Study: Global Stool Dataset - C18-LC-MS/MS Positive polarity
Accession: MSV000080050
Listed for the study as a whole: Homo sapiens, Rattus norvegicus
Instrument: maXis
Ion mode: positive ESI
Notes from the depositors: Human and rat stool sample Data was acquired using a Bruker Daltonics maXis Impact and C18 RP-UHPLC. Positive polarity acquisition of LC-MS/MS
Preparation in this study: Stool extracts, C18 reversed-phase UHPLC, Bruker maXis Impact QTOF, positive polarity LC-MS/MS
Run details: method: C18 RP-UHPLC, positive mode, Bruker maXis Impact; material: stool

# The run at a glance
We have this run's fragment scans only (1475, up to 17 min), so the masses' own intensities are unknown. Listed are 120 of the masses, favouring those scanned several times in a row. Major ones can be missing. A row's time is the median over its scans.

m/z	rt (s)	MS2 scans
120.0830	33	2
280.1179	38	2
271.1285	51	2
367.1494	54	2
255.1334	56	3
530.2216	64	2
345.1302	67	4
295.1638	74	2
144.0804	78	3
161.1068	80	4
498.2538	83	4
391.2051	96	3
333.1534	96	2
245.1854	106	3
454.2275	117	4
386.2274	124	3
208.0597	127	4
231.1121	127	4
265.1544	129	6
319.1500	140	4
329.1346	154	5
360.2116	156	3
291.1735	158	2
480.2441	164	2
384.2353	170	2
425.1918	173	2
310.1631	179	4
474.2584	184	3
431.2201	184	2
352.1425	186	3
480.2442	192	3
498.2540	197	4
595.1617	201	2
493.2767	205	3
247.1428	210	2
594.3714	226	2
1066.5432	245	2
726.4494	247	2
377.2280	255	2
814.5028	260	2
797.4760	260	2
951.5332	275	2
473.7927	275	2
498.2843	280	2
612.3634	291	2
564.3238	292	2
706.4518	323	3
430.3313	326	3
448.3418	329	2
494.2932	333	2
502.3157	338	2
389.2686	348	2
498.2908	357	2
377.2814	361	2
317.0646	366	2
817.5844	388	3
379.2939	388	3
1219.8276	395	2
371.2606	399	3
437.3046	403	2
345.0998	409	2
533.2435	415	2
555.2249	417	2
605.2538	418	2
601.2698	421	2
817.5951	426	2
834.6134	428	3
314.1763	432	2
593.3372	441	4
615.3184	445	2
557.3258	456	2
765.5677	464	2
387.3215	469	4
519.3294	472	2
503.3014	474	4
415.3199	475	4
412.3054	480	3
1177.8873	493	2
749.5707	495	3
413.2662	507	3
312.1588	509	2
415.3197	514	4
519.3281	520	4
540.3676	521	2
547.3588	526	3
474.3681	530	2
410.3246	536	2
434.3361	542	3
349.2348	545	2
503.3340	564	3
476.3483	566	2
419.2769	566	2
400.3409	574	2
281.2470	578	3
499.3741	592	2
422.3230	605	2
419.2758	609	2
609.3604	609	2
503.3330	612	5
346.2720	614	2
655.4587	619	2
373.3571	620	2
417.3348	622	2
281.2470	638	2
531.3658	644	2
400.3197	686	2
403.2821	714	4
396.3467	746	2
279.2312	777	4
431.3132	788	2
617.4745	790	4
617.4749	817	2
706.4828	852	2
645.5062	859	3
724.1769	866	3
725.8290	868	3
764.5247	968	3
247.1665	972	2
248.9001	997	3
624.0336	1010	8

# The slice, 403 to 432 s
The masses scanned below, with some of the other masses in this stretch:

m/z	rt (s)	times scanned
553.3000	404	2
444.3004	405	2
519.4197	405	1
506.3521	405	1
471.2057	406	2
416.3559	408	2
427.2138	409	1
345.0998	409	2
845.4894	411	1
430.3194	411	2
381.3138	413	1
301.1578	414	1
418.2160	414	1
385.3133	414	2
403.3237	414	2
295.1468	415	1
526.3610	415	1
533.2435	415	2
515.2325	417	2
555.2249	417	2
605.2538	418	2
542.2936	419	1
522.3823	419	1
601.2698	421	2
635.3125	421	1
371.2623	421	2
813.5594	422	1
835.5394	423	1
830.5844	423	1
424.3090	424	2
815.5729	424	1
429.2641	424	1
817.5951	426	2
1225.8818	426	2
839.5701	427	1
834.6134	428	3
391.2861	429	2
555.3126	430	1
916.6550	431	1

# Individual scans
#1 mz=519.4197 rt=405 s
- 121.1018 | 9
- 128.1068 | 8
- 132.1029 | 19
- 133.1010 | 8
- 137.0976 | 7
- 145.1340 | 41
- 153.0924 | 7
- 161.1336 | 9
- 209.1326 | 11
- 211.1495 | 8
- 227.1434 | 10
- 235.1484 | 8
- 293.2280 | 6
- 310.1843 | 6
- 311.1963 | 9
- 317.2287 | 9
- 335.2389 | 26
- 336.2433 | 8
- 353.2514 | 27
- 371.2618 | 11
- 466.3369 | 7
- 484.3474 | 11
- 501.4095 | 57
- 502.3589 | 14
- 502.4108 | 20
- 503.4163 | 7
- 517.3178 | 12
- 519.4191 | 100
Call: [M+H]+ of C31H54N2O4; best candidate, uncertain: CC(=O)NCCCCCNC1CCC2(C)C(C1)CC(O)C1C2CCC2(C)C(C(C)CCC(=O)O)CCC12. Class: Steroids and steroid derivatives. This scan alone may not settle the call.
Peaks:
- 519.4191 precursor
- 501.4095 C31H53N2O3+ (H2O lost)
- 311.1963 C16H27N2O4+
- 235.1484 C18H19+
- 227.1434 C16H19O+
- 211.1495 C16H19+
- 209.1326 C16H17+
- 161.1336 C12H17+
- 153.0924 C9H13O2+
- 145.1340 C7H17N2O+
- 137.0976 C9H13O+
- 133.1010 C10H13+
- 132.1029 C6H14NO2+
- 128.1068 C7H14NO+
- 121.1018 C9H13+
Candidates for C31H54N2O4 [M+H]+, with the chance of each:
- CC(=O)NCCCCCNC1CCC2(C)C(C1)CC(O)C1C2CCC2(C)C(C(C)CCC(=O)O)CCC12 0.50
- not listed 0.50

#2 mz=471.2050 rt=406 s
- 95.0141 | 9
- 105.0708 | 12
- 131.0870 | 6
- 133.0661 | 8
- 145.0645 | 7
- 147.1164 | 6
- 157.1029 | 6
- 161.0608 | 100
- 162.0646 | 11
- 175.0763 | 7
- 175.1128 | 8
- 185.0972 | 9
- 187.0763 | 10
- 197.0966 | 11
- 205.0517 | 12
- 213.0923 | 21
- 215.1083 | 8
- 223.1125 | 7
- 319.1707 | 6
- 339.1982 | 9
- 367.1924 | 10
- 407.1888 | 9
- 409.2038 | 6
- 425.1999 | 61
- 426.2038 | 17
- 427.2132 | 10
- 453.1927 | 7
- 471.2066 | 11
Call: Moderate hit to Limonin, O1CC23C(CC1=O)OC(C)(C)C2CC(=O)C1(C)C3CCC2(C)C(c3ccoc3)OC(=O)C3OC321; C26H30O8 as [M+H]+. The formula is firmer than the structure.
Peaks:
- 427.2132 C25H31O6+ (CO2 lost)
- 425.1999 C25H29O6+ (CH2O2 lost)
- 409.2038 C25H29O5+ (CH2O3 lost)
- 407.1888 C25H27O5+ (CH2O2 + H2O lost)
- 367.1924 C23H27O4+
- 339.1982 C22H27O3+
- 215.1083 C14H15O2+
- 213.0923 C14H13O2+
- 205.0517 C11H9O4+
- 197.0966 C14H13O+
- 187.0763 C12H11O2+
- 175.1128 C12H15O+
- 175.0763 C11H11O2+
- 161.0608 C10H9O2+
- 147.1164 C11H15+
- 145.0645 C10H9O+
- 133.0661 C9H9O+
- 105.0708 C8H9+
- 95.0141 C5H3O2+

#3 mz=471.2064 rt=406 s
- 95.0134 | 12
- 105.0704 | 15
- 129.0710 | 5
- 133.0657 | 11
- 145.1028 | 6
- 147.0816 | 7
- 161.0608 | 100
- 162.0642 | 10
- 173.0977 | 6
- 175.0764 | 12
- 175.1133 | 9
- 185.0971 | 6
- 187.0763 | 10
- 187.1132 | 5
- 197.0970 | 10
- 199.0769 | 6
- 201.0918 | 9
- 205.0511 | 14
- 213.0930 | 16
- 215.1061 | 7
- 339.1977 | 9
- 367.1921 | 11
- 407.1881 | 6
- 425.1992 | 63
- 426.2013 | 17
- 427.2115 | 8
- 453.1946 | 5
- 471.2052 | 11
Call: [M+H]+ of C26H30O8: Limonin, CC1(C)OC2CC(=O)OCC23C1CC(=O)C1(C)C3CCC2(C)C(c3ccoc3)OC(=O)C3OC321, or an isomer much like it.
Peaks:
- 471.2052 precursor
- 453.1946 C26H29O7+ (H2O lost)
- 427.2115 C25H31O6+ (CO2 lost)
- 425.1992 C25H29O6+ (CH2O2 lost)
- 407.1881 C25H27O5+ (CH2O2 + H2O lost)
- 367.1921 C23H27O4+
- 339.1977 C22H27O3+
- 215.1061 C14H15O2+
- 213.0930 C14H13O2+
- 205.0511 C11H9O4+
- 201.0918 C13H13O2+
- 199.0769 C13H11O2+
- 197.0970 C14H13O+
- 187.1132 C13H15O+
- 187.0763 C12H11O2+
- 185.0971 C13H13O+
- 175.1133 C12H15O+
- 175.0764 C11H11O2+
- 173.0977 C12H13O+
- 161.0608 C10H9O2+
- 147.0816 C10H11O+
- 145.1028 C11H13+
- 133.0657 C9H9O+
- 129.0710 C10H9+
- 105.0704 C8H9+
- 95.0134 C5H3O2+
Candidates for C26H30O8 [M+H]+, with the chance of each:
- Limonin, CC1(C)OC2CC(=O)OCC23C1CC(=O)C1(C)C3CCC2(C)C(c3ccoc3)OC(=O)C3OC321 0.47
- not listed 0.53

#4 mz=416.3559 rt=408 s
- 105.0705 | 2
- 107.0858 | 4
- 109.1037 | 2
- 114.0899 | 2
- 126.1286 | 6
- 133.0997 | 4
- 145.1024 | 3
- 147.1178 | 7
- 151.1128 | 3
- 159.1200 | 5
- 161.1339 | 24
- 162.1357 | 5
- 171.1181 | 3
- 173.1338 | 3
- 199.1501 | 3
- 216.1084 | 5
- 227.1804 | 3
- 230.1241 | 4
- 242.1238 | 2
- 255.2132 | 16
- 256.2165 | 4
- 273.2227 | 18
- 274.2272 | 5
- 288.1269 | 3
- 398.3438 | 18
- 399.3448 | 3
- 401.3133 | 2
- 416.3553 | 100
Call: C27H45NO2, [M+H]+: Tomatidine or an isomer (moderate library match). CC1CCC2(NC1)OC1CC3C4CCC5CC(O)CCC5(C)C4CCC3(C)C1C2C. (Steroids and steroid derivatives).
Peaks:
- 416.3553 precursor
- 398.3438 C27H44NO+ (H2O lost)
- 273.2227 C19H29O+
- 255.2132 C19H27+
- 161.1339 C12H17+
- 147.1178 C11H15+
- 145.1024 C11H13+
- 126.1286 C8H16N+
- 114.0899 C6H12NO+
- 107.0858 C8H11+

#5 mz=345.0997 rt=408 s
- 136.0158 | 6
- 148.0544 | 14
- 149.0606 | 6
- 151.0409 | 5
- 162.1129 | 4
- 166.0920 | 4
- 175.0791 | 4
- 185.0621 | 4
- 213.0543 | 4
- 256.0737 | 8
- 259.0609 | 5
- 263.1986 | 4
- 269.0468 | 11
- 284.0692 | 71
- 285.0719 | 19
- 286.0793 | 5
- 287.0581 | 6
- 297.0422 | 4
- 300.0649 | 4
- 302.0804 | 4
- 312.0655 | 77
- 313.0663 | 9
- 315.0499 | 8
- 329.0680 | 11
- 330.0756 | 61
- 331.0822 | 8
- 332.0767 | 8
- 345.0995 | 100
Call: Ion C18H17O7+, likely [M+H]+ of C18H16O7; structure open. Class: Flavonoids.
Peaks:
- 345.0995 precursor
- 331.0822 C17H15O7+ (CH2 lost)
- 329.0680 C17H13O7+ (CH4 lost)
- 315.0499 C16H11O7+ (C2H6 lost)
- 297.0422 C16H9O6+
- 269.0468 C15H9O5+ (C3H8O2 lost)
- 259.0609 C14H11O5+ (C4H6O2 lost)
- 213.0543 C13H9O3+
Candidates for C18H16O7 [M+H]+, with the chance of each:
- Cirsilineol, COc1cc(-c2cc(=O)c3c(O)c(OC)c(OC)cc3o2)ccc1O 0.50
- Eupatorin, COc1ccc(-c2cc(=O)c3c(O)c(OC)c(OC)cc3o2)cc1O 0.31
- not listed 0.19

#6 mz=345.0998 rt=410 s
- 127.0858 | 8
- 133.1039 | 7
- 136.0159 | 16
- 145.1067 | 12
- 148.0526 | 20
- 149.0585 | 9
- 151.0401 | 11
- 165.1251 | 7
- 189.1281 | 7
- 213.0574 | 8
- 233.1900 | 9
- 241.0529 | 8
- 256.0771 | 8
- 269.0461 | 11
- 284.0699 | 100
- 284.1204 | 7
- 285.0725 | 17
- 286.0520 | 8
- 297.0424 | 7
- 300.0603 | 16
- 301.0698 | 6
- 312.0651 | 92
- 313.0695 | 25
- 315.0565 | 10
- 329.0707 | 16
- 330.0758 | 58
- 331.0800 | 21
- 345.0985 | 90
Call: Ion C18H17O7+, likely [M+H]+ of C18H16O7; structure open. Class: Flavonoids.
Peaks:
- 345.0985 precursor
- 301.0698 C16H13O6+ (C2H4O lost)
- 297.0424 C16H9O6+
- 269.0461 C15H9O5+ (C3H8O2 lost)
- 151.0401 C8H7O3+
Candidates for C18H16O7 [M+H]+, with the chance of each:
- Cirsilineol, COc1cc(-c2cc(=O)c3c(O)c(OC)c(OC)cc3o2)ccc1O 0.50
- Eupatorin, COc1ccc(-c2cc(=O)c3c(O)c(OC)c(OC)cc3o2)cc1O 0.31
- not listed 0.19

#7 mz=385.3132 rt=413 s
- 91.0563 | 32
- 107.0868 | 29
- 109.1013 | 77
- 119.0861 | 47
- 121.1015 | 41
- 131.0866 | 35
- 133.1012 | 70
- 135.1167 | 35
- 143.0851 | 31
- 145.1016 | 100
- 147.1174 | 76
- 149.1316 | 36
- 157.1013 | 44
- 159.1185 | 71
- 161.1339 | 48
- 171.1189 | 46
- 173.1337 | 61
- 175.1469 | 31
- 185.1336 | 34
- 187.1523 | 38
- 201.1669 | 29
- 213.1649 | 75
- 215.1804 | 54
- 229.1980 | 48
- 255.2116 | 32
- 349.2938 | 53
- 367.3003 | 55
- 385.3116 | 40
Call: Ion formula C26H41O2+; adduct and structure open.
Peaks:
- 385.3116 precursor
- 367.3003 C26H39O+ (H2O lost)
- 255.2116 C19H27+
- 215.1804 C16H23+
- 213.1649 C16H21+
- 185.1336 C14H17+
- 175.1469 C13H19+
- 173.1337 C13H17+
- 161.1339 C12H17+
- 157.1013 C12H13+
- 149.1316 C11H17+
- 147.1174 C11H15+
- 145.1016 C11H13+
- 143.0851 C11H11+
- 135.1167 C10H15+
- 133.1012 C10H13+
- 131.0866 C10H11+
- 121.1015 C9H13+
- 119.0861 C9H11+
- 109.1013 C8H13+
- 107.0868 C8H11+

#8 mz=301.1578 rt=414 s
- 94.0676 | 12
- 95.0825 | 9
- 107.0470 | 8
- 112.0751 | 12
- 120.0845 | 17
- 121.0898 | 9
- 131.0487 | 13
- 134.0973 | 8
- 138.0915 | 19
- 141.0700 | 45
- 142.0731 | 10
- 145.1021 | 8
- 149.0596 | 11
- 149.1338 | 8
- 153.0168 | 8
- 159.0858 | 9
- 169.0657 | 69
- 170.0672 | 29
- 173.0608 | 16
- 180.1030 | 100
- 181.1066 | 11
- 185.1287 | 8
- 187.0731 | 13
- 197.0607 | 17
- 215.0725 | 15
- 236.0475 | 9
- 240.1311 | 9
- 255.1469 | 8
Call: Tentative formulas, best first: C14H25N2O3S+ 0.18. Fragments with one fitting formula: 149.1338 C11H17+.

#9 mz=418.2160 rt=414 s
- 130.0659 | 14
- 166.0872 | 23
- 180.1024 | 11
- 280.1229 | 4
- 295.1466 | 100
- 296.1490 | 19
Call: Tentative formulas, best first: C22H32N3O3S+ 0.15.

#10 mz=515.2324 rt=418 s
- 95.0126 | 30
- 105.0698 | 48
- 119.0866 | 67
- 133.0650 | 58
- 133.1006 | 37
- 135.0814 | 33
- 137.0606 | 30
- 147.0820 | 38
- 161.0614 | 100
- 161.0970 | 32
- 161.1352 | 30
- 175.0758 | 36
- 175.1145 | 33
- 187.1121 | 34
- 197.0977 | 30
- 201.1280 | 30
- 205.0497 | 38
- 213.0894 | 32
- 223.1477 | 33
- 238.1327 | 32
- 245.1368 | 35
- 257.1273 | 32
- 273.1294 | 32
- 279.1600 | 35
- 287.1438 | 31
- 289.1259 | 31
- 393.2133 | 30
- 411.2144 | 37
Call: Ion formula probably C28H35O9+. This ion alone may not settle the call.
Peaks:
- 411.2144 C25H31O5+
- 289.1259 C13H21O7+
- 287.1438 C21H19O+
- 279.1600 C16H23O4+
- 273.1294 C20H17O+
- 245.1368 C12H21O5+
- 223.1477 C17H19+
- 213.0894 C14H13O2+
- 205.0497 C11H9O4+
- 201.1280 C14H17O+
- 197.0977 C14H13O+
- 187.1121 C13H15O+
- 175.0758 C11H11O2+
- 161.0970 C11H13O+
- 147.0820 C10H11O+
- 137.0606 C8H9O2+
- 135.0814 C9H11O+
- 133.1006 C10H13+
- 133.0650 C9H9O+
- 119.0866 C9H11+
- 105.0698 C8H9+
- 95.0126 C5H3O2+

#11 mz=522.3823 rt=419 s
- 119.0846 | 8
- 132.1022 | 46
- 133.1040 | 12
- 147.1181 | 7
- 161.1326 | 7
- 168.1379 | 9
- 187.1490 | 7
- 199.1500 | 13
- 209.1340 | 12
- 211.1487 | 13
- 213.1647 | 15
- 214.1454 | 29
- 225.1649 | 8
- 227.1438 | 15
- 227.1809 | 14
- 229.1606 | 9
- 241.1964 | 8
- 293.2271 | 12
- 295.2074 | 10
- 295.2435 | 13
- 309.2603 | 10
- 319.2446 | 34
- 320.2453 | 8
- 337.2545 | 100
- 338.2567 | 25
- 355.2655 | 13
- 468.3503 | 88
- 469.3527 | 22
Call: [M+H]+ of C30H51NO6: Leucocholic acid, CC(C)CC(NC(=O)CCC(C)C1CCC2C3C(O)CC4CC(O)CCC4(C)C3CC(O)C12C)C(=O)O, or an isomer much like it. Class: Steroids and steroid derivatives.
Peaks:
- 468.3503 C30H46NO3+ (3 H2O lost)
- 337.2545 C17H37O6+
- 319.2446 C17H35O5+
- 241.1964 C18H25+
- 229.1606 C16H21O+
- 227.1809 C17H23+
- 227.1438 C16H19O+
- 225.1649 C17H21+
- 214.1454 C11H20NO3+
- 213.1647 C16H21+
- 211.1487 C16H19+
- 209.1340 C16H17+
- 199.1500 C15H19+
- 187.1490 C14H19+
- 168.1379 C10H18NO+
- 161.1326 C12H17+
- 147.1181 C11H15+
- 132.1022 C6H14NO2+
- 119.0846 C9H11+
Candidates for C30H51NO6 [M+H]+, with the chance of each:
- Leucocholic acid, CC(C)CC(NC(=O)CCC(C)C1CCC2C3C(O)CC4CC(O)CCC4(C)C3CC(O)C12C)C(=O)O 0.16
- Ile-CA, CCC(C)C(NC(=O)CCC(C)C1CCC2C3C(O)CC4CC(O)CCC4(C)C3CC(O)C12C)C(=O)O 0.05
- not listed 0.79

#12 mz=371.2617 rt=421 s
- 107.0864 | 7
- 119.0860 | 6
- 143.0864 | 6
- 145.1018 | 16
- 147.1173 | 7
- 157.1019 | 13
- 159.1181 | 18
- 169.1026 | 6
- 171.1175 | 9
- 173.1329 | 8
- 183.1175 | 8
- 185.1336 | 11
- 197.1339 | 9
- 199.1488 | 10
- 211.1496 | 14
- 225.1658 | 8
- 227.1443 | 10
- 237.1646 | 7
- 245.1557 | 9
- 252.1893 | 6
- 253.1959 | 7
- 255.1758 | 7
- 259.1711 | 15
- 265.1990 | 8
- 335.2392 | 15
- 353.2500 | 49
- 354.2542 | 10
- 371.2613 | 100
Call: Ion formula C24H35O3+; adduct and structure open. Class: Steroids and steroid derivatives. May be an in-source fragment.
Peaks:
- 371.2613 precursor
- 353.2500 C24H33O2+ (H2O lost)
- 335.2392 C24H31O+ (2 H2O lost)
- 259.1711 C17H23O2+
- 255.1758 C18H23O+
- 253.1959 C19H25+
- 245.1557 C16H21O2+
- 237.1646 C18H21+
- 227.1443 C16H19O+
- 225.1658 C17H21+
- 211.1496 C16H19+
- 199.1488 C15H19+
- 197.1339 C15H17+
- 185.1336 C14H17+
- 183.1175 C14H15+
- 173.1329 C13H17+
- 171.1175 C13H15+
- 169.1026 C13H13+
- 159.1181 C12H15+
- 157.1019 C12H13+
- 147.1173 C11H15+
- 145.1018 C11H13+
- 143.0864 C11H11+
- 119.0860 C9H11+
- 107.0864 C8H11+

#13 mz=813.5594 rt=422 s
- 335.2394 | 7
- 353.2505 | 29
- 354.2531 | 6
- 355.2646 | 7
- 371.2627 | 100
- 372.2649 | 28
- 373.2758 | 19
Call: Ion formula C48H77O10+; adduct and structure open. Some main peaks are unassigned, so the spectrum may be mixed.

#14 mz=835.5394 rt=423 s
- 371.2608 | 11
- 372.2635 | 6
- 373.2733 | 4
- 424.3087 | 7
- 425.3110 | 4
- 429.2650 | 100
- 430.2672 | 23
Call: Ion formula C48H76NaO10+; adduct and structure open. Class: Steroids and steroid derivatives.
Peaks:
- 425.3110 C21H45O8+
- 371.2608 C24H35O3+

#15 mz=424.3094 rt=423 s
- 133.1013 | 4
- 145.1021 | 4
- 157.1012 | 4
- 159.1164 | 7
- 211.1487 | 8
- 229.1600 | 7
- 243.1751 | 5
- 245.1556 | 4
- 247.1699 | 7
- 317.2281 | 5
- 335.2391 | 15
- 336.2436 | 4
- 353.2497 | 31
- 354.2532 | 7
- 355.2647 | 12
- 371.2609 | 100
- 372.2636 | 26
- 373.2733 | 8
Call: Likely 3-Dehydrocholic acid, CC(CCC(=O)O)C1CCC2C3C(O)CC4CC(=O)CCC4(C)C3CC(O)C12C or a close isomer (C24H38O5, [M+NH4]+).
Peaks:
- 371.2609 C24H35O3+ (2 H2O + NH3 lost)
- 353.2497 C24H33O2+
- 335.2391 C24H31O+
- 317.2281 C17H33O5+
- 247.1699 C16H23O2+
- 229.1600 C16H21O+
- 211.1487 C16H19+
- 159.1164 C12H15+
- 157.1012 C12H13+
- 145.1021 C11H13+
- 133.1013 C10H13+
Candidates for C24H38O5 [M+NH4]+, with the chance of each:
- 3-Dehydrocholic acid, CC(CCC(=O)O)C1CCC2C3C(O)CC4CC(=O)CCC4(C)C3CC(O)C12C 0.38
- not listed 0.62

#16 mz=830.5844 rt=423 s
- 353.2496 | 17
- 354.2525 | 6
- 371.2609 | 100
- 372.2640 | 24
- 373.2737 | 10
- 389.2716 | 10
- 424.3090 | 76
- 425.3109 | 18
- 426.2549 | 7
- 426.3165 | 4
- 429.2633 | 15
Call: Appears at about the same time as scan 15, and together they fit one molecule, C24H38O5, as [M+NH4]+ there and [2M+NH4]+ here. Likely 3-Dehydrocholic acid, CC(CCC(=O)O)C1CCC2C3C(O)CC4CC(=O)CCC4(C)C3CC(O)C12C or a close isomer (C24H38O5, [2M+NH4]+). Class: Steroids and steroid derivatives. This ion alone may not settle the call.
Peaks:
- 429.2633 C26H37O5+
- 424.3090 C24H42NO5+
- 373.2737 C24H37O3+

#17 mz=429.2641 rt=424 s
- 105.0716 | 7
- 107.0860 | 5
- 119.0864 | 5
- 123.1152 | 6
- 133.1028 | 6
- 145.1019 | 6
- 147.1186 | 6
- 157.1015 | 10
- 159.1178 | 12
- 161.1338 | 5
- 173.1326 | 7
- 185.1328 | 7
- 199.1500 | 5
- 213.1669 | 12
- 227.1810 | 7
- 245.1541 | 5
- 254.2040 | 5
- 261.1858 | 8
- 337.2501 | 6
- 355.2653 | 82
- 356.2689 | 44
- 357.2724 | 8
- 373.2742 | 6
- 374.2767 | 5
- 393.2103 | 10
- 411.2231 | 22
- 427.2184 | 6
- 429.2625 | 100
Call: Comes out with scan 15, and the two masses fit one molecule, C24H38O5, as [M+NH4]+ there and [M+Na]+ here. That would make the ion C24H38NaO5+.
Peaks:
- 429.2625 precursor
- 355.2653 C24H35O2+
- 261.1858 C17H25O2+
- 245.1541 C16H21O2+
- 227.1810 C17H23+
- 199.1500 C15H19+
- 185.1328 C14H17+
- 173.1326 C13H17+
- 161.1338 C12H17+
- 159.1178 C12H15+
- 157.1015 C12H13+
- 145.1019 C11H13+
- 133.1028 C10H13+
- 119.0864 C9H11+
- 107.0860 C8H11+
- 105.0716 C8H9+

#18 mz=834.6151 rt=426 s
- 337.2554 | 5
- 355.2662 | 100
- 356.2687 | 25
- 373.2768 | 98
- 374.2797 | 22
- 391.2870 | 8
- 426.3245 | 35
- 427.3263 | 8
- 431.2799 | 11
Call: Ion formula C48H84NO10+; adduct and structure open. Class: Steroids and steroid derivatives.
Peaks:
- 431.2799 C26H39O5+
- 426.3245 C24H44NO5+
- 355.2662 C24H35O2+

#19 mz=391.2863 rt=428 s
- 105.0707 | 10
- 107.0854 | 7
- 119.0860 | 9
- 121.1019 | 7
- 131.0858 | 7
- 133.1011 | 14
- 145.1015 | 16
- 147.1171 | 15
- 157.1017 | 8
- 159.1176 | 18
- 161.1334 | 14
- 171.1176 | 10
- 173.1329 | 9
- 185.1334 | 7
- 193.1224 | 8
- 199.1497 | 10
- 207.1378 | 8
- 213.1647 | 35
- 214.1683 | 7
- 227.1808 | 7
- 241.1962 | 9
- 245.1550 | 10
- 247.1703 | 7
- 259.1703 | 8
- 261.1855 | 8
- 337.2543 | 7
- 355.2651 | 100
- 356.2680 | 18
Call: Ion formula C24H39O4+; adduct and structure open. Class: Steroids and steroid derivatives.
Peaks:
- 355.2651 C24H35O2+ (2 H2O lost)
- 337.2543 C24H33O+ (3 H2O lost)
- 261.1855 C17H25O2+
- 259.1703 C17H23O2+
- 247.1703 C16H23O2+
- 245.1550 C16H21O2+
- 241.1962 C18H25+
- 227.1808 C17H23+
- 213.1647 C16H21+
- 207.1378 C13H19O2+
- 199.1497 C15H19+
- 193.1224 C12H17O2+
- 185.1334 C14H17+
- 173.1329 C13H17+
- 171.1176 C13H15+
- 161.1334 C12H17+
- 159.1176 C12H15+
- 157.1017 C12H13+
- 147.1171 C11H15+
- 145.1015 C11H13+
- 133.1011 C10H13+
- 131.0858 C10H11+
- 121.1019 C9H13+
- 119.0860 C9H11+
- 107.0854 C8H11+
- 105.0707 C8H9+

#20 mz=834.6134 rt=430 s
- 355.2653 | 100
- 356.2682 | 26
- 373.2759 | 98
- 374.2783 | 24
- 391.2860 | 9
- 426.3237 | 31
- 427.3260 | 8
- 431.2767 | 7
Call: Ion formula C48H84NO10+; adduct and structure open. Class: Steroids and steroid derivatives.
Peaks:
- 426.3237 C24H44NO5+
- 391.2860 C24H39O4+
- 355.2653 C24H35O2+

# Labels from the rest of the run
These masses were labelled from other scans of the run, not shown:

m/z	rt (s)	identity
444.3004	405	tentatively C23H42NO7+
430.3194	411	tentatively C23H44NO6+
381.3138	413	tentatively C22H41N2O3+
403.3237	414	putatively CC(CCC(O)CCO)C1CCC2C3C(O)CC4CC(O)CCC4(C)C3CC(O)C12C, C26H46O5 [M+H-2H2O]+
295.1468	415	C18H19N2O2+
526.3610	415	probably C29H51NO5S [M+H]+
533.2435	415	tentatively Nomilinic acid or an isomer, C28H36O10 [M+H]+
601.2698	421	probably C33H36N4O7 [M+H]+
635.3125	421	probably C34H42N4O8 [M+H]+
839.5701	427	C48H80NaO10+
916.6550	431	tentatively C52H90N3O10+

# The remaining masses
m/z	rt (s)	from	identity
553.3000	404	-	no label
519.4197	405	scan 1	tentatively CC(=O)NCCCCCNC1CCC2(C)C(C1)CC(O)C1C2CCC2(C)C(C(C)CCC(=O)O)CCC12, C31H54N2O4 [M+H]+
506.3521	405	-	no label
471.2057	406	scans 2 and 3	Limonin or an isomer, C26H30O8 [M+H]+
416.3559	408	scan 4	tentatively Tomatidine or an isomer, C27H45NO2 [M+H]+
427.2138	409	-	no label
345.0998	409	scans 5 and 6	probably C18H16O7 [M+H]+
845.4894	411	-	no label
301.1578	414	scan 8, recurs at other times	no label (perhaps background, or a peak's tail)
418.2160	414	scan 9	no label
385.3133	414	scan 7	C26H41O2+
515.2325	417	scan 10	tentatively C28H35O9+
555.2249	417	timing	probably [M+Na]+ of the molecule that gives 533.2435 (tentatively Nomilinic acid or an isomer)
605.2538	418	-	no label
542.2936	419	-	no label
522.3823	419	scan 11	Leucocholic acid or an isomer, C30H51NO6 [M+H]+
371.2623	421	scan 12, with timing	probably [M+H-2H2O]+ of the molecule that gives 424.3090 (likely 3-Dehydrocholic acid or an isomer)
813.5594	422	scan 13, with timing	probably [2M+H]+ of the molecule that gives 424.3090 (likely 3-Dehydrocholic acid or an isomer)
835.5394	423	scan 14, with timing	probably [2M+Na]+ of the molecule that gives 424.3090 (likely 3-Dehydrocholic acid or an isomer)
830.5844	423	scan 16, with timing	probably [2M+NH4]+ of the molecule that gives 424.3090 (likely 3-Dehydrocholic acid or an isomer)
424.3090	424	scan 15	likely 3-Dehydrocholic acid or an isomer, C24H38O5 [M+NH4]+
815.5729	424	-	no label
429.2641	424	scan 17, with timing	probably [M+Na]+ of the molecule that gives 424.3090 (likely 3-Dehydrocholic acid or an isomer)
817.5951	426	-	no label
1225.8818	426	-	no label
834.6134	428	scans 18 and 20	C48H84NO10+
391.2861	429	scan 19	C24H39O4+
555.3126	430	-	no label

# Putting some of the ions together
- At 415 s, 2 masses probably come from one molecule, tentatively Nomilinic acid or an isomer (C28H36O10): 533.2435 [M+H]+ and 555.2249 [M+Na]+.
- At 424 s, 6 masses probably come from one molecule, likely 3-Dehydrocholic acid or an isomer (C24H38O5): 424.3090 [M+NH4]+, 429.2641 [M+Na]+, 371.2623 [M+H-2H2O]+, 813.5594 [2M+H]+, 835.5394 [2M+Na]+ and 830.5844 [2M+NH4]+.